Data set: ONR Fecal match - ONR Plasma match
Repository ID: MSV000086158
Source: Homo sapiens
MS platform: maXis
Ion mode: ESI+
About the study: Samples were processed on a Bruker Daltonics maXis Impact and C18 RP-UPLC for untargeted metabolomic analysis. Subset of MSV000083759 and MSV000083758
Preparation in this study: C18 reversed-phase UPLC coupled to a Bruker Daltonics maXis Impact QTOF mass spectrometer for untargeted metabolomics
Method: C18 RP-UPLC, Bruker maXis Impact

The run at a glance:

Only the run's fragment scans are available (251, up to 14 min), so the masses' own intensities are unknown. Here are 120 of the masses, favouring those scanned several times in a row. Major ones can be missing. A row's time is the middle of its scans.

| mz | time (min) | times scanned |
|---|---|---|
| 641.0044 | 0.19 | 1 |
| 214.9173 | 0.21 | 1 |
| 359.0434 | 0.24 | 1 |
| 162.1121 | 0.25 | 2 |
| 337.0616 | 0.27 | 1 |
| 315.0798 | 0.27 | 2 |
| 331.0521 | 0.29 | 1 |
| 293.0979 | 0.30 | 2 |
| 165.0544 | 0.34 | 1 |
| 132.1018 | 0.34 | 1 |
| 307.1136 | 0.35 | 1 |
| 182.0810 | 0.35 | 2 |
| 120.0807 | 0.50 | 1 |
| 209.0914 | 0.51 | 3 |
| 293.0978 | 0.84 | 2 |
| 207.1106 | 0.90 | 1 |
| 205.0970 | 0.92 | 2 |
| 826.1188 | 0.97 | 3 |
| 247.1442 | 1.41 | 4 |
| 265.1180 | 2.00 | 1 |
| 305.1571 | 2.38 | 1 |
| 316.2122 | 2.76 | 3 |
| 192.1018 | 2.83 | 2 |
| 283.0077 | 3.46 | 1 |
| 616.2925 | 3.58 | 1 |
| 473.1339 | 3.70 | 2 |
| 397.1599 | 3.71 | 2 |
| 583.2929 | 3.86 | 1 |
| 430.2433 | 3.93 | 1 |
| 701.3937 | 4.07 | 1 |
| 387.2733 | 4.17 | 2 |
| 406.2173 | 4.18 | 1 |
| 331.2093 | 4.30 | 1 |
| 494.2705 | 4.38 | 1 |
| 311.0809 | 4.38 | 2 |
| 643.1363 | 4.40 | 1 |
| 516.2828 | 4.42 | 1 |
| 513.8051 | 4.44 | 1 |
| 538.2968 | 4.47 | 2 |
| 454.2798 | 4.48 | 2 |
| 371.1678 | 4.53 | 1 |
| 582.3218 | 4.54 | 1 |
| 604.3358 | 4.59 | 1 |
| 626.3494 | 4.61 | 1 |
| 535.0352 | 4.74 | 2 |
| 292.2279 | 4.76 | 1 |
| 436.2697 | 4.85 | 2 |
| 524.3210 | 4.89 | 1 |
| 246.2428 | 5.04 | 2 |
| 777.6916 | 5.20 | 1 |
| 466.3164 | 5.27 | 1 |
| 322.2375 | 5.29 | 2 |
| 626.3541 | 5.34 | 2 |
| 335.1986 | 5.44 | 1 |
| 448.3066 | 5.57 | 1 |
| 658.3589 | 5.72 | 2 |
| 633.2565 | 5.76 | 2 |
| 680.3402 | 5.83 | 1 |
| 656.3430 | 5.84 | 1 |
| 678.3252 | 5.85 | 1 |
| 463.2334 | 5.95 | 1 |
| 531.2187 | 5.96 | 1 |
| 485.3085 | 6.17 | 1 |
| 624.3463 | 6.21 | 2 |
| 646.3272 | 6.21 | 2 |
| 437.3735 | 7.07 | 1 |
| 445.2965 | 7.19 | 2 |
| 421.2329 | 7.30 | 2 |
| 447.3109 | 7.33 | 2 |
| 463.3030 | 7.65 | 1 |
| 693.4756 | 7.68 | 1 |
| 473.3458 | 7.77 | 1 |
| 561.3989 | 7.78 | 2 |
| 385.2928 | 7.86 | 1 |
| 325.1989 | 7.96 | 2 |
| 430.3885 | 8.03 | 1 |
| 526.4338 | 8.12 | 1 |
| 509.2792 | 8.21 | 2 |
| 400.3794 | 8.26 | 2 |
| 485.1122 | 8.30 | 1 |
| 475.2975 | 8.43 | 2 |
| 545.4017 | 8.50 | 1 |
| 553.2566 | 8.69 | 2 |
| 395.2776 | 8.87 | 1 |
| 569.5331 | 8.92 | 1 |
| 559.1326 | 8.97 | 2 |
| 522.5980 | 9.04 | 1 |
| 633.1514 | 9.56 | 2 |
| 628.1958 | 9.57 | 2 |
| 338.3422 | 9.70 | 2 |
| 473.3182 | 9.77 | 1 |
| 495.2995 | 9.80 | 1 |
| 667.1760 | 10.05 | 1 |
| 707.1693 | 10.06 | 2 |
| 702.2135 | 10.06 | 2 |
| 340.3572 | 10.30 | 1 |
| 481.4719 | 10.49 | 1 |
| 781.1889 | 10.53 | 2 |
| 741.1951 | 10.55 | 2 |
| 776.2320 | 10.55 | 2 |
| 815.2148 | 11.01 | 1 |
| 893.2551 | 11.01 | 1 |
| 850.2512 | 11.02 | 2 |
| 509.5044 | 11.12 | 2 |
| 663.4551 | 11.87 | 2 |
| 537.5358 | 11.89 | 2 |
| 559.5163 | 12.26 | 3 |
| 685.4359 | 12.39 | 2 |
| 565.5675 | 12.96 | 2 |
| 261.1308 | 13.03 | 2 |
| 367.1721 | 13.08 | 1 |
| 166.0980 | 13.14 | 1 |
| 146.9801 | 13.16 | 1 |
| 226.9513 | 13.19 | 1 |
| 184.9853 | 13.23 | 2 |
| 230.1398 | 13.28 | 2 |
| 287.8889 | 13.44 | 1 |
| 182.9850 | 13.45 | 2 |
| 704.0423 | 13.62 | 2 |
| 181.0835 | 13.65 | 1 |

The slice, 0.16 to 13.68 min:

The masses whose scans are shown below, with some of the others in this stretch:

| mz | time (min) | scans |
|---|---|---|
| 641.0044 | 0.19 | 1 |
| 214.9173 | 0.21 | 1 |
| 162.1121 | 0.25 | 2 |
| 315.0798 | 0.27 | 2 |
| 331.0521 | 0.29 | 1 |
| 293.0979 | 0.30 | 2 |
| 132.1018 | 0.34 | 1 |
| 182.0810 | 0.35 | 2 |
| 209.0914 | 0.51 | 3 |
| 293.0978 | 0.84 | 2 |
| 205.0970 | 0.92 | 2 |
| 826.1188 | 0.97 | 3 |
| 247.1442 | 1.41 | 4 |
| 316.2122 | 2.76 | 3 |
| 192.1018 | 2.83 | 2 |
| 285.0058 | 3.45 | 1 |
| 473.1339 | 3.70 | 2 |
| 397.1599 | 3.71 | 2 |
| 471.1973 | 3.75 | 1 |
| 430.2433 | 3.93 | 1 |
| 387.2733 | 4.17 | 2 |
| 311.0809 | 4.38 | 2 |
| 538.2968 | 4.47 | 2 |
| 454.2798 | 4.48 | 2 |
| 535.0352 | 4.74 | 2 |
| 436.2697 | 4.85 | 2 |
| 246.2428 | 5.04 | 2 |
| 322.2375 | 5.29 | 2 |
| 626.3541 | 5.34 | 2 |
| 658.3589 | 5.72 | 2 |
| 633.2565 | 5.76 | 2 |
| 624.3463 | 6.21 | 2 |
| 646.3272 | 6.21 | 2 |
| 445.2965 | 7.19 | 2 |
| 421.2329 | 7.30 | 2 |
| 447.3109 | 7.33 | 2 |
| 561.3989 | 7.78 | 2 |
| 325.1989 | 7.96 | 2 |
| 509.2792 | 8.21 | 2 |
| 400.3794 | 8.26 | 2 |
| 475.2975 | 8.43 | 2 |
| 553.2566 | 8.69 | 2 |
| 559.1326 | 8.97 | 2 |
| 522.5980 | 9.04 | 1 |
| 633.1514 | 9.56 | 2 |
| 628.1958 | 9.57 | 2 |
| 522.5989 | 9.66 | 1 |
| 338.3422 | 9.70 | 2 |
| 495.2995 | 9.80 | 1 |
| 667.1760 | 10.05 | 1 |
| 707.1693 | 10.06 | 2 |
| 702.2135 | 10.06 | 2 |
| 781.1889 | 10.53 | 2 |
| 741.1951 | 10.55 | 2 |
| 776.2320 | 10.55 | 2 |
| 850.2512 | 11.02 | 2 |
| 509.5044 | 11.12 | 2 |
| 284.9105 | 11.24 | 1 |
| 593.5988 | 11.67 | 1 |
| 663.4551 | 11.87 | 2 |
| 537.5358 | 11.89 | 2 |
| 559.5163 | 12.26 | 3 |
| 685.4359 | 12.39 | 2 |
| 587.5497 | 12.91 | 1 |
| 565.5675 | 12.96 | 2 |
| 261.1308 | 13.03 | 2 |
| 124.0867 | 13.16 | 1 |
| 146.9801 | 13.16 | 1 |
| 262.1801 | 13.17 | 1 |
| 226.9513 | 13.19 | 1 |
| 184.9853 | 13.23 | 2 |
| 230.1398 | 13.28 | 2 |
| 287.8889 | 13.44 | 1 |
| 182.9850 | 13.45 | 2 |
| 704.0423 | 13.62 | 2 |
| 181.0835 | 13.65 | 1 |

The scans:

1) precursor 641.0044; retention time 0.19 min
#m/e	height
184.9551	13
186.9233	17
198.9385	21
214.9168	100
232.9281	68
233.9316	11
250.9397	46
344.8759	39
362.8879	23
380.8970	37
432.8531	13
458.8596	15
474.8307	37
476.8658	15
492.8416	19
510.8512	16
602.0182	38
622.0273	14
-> Reads as inorganic or metal-containing ion. (p = 0.80)

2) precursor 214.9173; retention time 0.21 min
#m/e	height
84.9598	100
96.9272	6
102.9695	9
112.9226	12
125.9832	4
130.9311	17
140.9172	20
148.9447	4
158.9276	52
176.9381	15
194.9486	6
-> Reads as inorganic or metal-containing ion. (p = 0.80)

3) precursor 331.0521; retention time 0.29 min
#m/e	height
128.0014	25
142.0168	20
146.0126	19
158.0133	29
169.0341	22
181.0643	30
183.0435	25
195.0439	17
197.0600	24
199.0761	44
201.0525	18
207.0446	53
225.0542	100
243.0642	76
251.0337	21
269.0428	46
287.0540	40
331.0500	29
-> Likely calcium adduct ion: CaC12H19O6S+. (p = 0.72)

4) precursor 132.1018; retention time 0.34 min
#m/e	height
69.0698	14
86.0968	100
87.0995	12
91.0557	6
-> Likely Isoleucine, CCC(C)C(N)C(=O)O or a close isomer (C6H13NO2, [M+H]+). (p = 0.78). Class: Carboxylic acids and derivatives. This scan alone may not settle the call.
Assigned peaks: 69.0698 = C5H9+; 86.0968 = C5H12N+

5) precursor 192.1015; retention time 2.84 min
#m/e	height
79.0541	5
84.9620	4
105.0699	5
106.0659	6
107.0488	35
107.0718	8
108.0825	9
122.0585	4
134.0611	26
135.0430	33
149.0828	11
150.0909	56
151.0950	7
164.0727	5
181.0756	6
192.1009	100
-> Mass differences fit C2H2O to 150.0909. By mass alone: 107.0488 C7H7O+, 105.0699 C8H9+, 79.0541 C6H7+.

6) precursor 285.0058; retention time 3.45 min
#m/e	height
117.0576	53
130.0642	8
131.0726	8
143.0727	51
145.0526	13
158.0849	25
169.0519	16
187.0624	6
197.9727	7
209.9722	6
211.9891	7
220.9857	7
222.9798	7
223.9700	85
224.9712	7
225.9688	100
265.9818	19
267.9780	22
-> Reads as metal adduct ion. (p = 0.60)

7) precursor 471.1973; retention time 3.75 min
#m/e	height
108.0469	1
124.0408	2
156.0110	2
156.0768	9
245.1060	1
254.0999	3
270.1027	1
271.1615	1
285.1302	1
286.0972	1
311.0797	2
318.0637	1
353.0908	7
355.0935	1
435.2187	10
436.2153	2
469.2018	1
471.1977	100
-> By mass alone: 156.0768 C6H10N3O2+.

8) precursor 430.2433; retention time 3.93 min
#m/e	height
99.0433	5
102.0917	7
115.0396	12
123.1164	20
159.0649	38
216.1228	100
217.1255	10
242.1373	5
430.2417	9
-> [M+H]+ of C21H35NO8, probably COC(=O)CCC(=O)OCCN1C(C)(C)CC(OC(=O)CCC(=O)OC)CC1(C)C. (p = 0.78). Class: Carboxylic acids and derivatives.
Assigned peaks: 99.0433 = C5H7O2+; 102.0917 = C5H12NO+; 115.0396 = C5H7O3+ (*C(=O)CCC(=O)OC); 123.1164 = C9H15+; 159.0649 = C7H11O4+ (*CCOC(=O)CCC(=O)OC); 216.1228 = C10H18NO4+; 430.2417 = C21H36NO8+ precursor
Ranked candidates for C21H35NO8 [M+H]+: COC(=O)CCC(=O)OCCN1C(C)(C)CC(OC(=O)CCC(=O)OC)CC1(C)C 0.78; something else 0.22

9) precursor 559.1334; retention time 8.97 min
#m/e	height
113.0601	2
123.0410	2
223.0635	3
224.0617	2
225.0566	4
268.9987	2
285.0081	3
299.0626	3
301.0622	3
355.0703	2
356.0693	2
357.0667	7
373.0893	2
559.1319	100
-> Reads as siloxane background ion. This scan alone may not settle the call. (p = 0.90)

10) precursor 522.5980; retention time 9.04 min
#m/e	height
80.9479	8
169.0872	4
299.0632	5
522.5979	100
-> Best ion formula, uncertain: C36H76N+.

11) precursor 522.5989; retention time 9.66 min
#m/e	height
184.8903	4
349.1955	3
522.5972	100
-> Best ion formula, uncertain: C36H76N+. This scan alone may not settle the call.

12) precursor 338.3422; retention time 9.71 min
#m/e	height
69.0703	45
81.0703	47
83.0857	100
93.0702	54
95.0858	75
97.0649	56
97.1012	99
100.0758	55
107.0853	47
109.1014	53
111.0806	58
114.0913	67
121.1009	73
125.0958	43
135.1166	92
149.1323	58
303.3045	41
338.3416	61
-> Likely formula C22H43NO ([M+H]+, ion C22H44NO+). (p = 0.97). Class: Fatty Acyls.
Assigned peaks: 69.0703 = C5H9+; 81.0703 = C6H9+; 83.0857 = C6H11+; 93.0702 = C7H9+; 95.0858 = C7H11+; 97.0649 = C6H9O+; 97.1012 = C7H13+; 100.0758 = C5H10NO+; 107.0853 = C8H11+; 109.1014 = C8H13+; 111.0806 = C7H11O+; 114.0913 = C6H12NO+; 121.1009 = C9H13+; 125.0958 = C8H13O+; 135.1166 = C10H15+; 149.1323 = C11H17+; 303.3045 = C22H39+; 338.3416 = C22H44NO+ precursor

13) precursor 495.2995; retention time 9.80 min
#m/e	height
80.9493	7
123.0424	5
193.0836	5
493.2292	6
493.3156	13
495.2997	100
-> The ion is C29H45NaO3P+. Another ion of the same compound would help confirm this.

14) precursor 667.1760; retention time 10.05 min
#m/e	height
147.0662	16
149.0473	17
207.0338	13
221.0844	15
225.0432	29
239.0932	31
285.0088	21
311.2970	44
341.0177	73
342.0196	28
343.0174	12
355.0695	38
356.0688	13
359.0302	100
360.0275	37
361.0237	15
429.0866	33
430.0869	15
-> Reads as siloxane background ion. (p = 0.95)

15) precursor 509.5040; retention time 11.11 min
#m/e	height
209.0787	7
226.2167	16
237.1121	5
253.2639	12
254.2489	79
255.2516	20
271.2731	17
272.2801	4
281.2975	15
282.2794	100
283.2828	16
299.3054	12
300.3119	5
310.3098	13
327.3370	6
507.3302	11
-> Likely formula C32H64N2O2 ([M+H]+, ion C32H65N2O2+).

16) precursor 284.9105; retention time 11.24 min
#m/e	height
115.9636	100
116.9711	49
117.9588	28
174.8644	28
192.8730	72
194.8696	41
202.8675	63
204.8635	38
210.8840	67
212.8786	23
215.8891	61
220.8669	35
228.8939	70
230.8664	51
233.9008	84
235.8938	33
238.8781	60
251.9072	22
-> Reads as inorganic or metal-containing ion. (p = 0.80)

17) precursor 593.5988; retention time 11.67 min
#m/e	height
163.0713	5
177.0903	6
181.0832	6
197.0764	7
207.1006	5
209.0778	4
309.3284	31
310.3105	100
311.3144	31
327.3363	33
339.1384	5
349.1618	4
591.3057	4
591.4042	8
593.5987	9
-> Best ion formula, uncertain: C38H77N2O2+. This spectrum alone may not be enough to confirm it. (p = 0.66).
Assigned peaks: 310.3105 = C20H40NO+; 327.3363 = C20H43N2O+; 593.5987 = C38H77N2O2+ precursor
Ranked candidates for C38H76N2O2 [M+H]+: CCCCCCCCCCCCCCCCCC(=O)NCCNC(=O)CCCCCCCCCCCCCCCCC 0.41; something else 0.59

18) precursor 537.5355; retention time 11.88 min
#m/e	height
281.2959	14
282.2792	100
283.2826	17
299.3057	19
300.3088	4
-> [M+H]+ of C34H68N2O2; a weak lead is N-[2-(hexadecanoylamino)ethyl]hexadecanamide, CCCCCCCCCCCCCCCC(=O)NCCNC(=O)CCCCCCCCCCCCCCC or something close to it. (p = 0.55). Class: Fatty Acyls.
Assigned peaks: 281.2959 = C18H37N2+; 282.2792 = C18H36NO+; 299.3057 = C18H39N2O+

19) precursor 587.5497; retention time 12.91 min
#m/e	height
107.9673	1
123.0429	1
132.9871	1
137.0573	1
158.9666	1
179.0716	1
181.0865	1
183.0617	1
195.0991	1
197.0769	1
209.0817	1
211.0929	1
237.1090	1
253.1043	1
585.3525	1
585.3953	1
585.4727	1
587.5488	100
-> The ion is C36H72N2NaO2+. Another ion of the same compound would help confirm this.

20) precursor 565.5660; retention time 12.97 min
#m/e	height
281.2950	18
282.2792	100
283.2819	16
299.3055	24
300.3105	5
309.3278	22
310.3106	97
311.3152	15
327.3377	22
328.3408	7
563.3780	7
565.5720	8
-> Best ion formula, uncertain: C36H73N2O2+. This spectrum alone may not be enough to confirm it. (p = 0.83).
Assigned peaks: 281.2950 = C18H37N2+; 282.2792 = C18H36NO+; 299.3055 = C18H39N2O+; 310.3106 = C20H40NO+; 327.3377 = C20H43N2O+; 565.5720 = C36H73N2O2+ precursor
Ranked candidates for C36H72N2O2 [M+H]+: N-[2-(hexadecanoylamino)ethyl]octadecanamide, CCCCCCCCCCCCCCCCCC(=O)NCCNC(=O)CCCCCCCCCCCCCCC 0.11; CCCCCCCCCCCCCCCC(=O)NCCN(CC)C(=O)CCCCCCCCCCCCCCC (in silico) 0.05; something else 0.84

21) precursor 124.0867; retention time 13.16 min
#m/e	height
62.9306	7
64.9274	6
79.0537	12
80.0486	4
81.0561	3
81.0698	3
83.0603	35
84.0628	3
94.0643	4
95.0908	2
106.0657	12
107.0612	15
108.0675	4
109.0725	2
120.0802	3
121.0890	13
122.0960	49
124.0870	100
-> The ion is C6H10N3+.

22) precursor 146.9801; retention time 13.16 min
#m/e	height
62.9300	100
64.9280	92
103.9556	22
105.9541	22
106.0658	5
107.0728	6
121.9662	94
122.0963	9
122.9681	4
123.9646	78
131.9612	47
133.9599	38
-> Reads as inorganic or metal-containing ion. (p = 0.80)

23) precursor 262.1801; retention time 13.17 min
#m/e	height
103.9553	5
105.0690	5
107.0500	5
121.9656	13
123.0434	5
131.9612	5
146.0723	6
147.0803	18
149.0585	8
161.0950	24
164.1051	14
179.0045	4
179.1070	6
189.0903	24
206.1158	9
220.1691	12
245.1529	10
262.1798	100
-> The ion is C16H24NO2+. This scan alone may not settle the call.

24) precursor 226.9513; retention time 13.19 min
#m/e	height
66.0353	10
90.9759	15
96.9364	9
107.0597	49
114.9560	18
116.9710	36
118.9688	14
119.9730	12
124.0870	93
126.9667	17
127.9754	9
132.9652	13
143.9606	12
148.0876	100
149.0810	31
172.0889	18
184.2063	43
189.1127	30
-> No confident match or formula.

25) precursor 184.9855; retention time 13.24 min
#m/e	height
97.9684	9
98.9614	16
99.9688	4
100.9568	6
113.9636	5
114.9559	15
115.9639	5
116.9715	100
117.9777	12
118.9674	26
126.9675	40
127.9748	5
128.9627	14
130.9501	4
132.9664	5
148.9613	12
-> Reads as inorganic or metal-containing ion. (p = 0.80)

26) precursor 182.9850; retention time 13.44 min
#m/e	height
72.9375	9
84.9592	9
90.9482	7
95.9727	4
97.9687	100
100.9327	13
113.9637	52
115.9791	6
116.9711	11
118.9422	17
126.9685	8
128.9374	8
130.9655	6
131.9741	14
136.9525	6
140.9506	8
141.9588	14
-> Reads as inorganic or metal-containing ion. (p = 0.80)

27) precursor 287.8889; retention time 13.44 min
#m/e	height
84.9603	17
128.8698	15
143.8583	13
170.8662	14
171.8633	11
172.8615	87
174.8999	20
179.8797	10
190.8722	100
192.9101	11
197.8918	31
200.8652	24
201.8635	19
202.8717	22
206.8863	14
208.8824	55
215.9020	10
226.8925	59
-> Reads as inorganic or metal-containing ion. (p = 0.80)

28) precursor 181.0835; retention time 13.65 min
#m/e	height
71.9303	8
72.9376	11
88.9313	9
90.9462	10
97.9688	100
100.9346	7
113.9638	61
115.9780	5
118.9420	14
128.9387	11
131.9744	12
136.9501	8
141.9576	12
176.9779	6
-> Reads as inorganic or metal-containing ion. (p = 0.80)

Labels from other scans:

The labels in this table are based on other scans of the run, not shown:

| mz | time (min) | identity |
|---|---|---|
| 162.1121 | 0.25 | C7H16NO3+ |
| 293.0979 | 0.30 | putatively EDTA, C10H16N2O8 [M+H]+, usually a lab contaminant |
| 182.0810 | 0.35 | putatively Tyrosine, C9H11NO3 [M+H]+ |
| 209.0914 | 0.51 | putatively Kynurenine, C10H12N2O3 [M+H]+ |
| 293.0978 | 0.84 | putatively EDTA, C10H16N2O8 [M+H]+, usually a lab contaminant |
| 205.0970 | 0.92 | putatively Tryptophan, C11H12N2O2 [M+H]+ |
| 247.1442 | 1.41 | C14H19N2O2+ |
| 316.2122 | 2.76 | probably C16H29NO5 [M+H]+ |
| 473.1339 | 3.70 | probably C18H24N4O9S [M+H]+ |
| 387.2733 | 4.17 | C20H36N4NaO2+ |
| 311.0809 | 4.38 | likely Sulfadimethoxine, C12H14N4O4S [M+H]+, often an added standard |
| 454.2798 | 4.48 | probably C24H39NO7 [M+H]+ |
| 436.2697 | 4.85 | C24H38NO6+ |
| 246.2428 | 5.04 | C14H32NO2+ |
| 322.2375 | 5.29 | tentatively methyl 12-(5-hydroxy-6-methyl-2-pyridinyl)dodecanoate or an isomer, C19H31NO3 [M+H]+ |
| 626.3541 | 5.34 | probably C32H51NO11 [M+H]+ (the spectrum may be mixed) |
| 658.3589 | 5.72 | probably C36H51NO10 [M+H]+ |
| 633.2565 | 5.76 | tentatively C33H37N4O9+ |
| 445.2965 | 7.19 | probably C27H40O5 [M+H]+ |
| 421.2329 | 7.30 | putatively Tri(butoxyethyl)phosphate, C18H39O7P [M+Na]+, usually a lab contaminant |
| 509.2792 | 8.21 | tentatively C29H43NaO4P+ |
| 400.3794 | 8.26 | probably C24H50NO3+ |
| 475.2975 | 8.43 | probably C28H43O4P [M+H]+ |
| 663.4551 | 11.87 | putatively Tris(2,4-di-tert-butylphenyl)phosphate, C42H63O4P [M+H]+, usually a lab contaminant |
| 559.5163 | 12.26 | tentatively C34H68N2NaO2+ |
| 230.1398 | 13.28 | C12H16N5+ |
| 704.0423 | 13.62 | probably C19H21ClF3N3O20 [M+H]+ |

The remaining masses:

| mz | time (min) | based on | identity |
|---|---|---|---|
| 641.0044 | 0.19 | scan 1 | probably an inorganic or metal-containing ion |
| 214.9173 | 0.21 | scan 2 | probably an inorganic or metal-containing ion |
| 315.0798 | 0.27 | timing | probably [M+Na]+ of the molecule that gives 293.0979 (putatively EDTA), usually a lab contaminant |
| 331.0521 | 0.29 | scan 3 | probably a calcium adduct ion |
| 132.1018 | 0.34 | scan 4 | likely Isoleucine or an isomer, C6H13NO2 [M+H]+ |
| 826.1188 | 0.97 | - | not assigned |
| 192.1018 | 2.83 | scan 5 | not assigned |
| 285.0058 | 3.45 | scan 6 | probably a metal adduct ion |
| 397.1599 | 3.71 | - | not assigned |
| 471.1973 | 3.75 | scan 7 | not assigned |
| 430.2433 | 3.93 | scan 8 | likely COC(=O)CCC(=O)OCCN1C(C)(C)CC(OC(=O)CCC(=O)OC)CC1(C)C, C21H35NO8 [M+H]+, usually a lab contaminant |
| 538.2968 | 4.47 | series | probably an ethoxylated polymer, in a series 44.026 Da apart in neutral mass |
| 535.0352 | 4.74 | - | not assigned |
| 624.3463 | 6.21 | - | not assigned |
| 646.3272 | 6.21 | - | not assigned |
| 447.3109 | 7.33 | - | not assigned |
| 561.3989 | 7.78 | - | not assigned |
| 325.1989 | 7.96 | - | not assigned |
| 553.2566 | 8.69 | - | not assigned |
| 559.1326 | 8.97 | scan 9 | probably a siloxane background ion |
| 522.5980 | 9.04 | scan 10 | tentatively C36H76N+ |
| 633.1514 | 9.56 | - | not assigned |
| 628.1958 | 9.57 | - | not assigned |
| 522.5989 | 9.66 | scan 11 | tentatively C36H76N+ |
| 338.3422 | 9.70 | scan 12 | probably C22H43NO [M+H]+ |
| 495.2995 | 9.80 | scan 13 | probably C29H45NaO3P+ |
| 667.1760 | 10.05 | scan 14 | probably a siloxane background ion |
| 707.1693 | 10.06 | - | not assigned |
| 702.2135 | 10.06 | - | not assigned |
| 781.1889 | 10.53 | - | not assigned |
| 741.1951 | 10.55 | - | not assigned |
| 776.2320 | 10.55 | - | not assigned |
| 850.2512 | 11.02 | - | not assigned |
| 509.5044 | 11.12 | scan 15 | probably C32H64N2O2 [M+H]+ |
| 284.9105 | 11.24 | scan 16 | probably an inorganic or metal-containing ion |
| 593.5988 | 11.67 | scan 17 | tentatively C38H77N2O2+ |
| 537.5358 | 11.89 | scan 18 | tentatively N-[2-(hexadecanoylamino)ethyl]hexadecanamide or an isomer, C34H68N2O2 [M+H]+, usually a lab contaminant |
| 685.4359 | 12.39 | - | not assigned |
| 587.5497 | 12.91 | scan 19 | probably C36H72N2NaO2+ |
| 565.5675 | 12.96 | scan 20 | tentatively C36H73N2O2+ |
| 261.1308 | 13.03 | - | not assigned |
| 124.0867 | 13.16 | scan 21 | probably C6H10N3+ |
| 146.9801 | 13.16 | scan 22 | probably an inorganic or metal-containing ion |
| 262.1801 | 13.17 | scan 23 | probably C16H24NO2+ |
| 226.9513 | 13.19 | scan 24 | not assigned |
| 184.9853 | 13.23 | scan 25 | probably an inorganic or metal-containing ion |
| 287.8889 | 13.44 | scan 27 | probably an inorganic or metal-containing ion |
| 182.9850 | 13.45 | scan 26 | probably an inorganic or metal-containing ion |
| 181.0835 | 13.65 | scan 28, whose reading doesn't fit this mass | not assigned |

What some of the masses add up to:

- At 0.30 min, 2 masses probably come from one molecule, putatively EDTA (C10H16N2O8), usually a lab contaminant: 293.0979 [M+H]+ and 315.0798 [M+Na]+.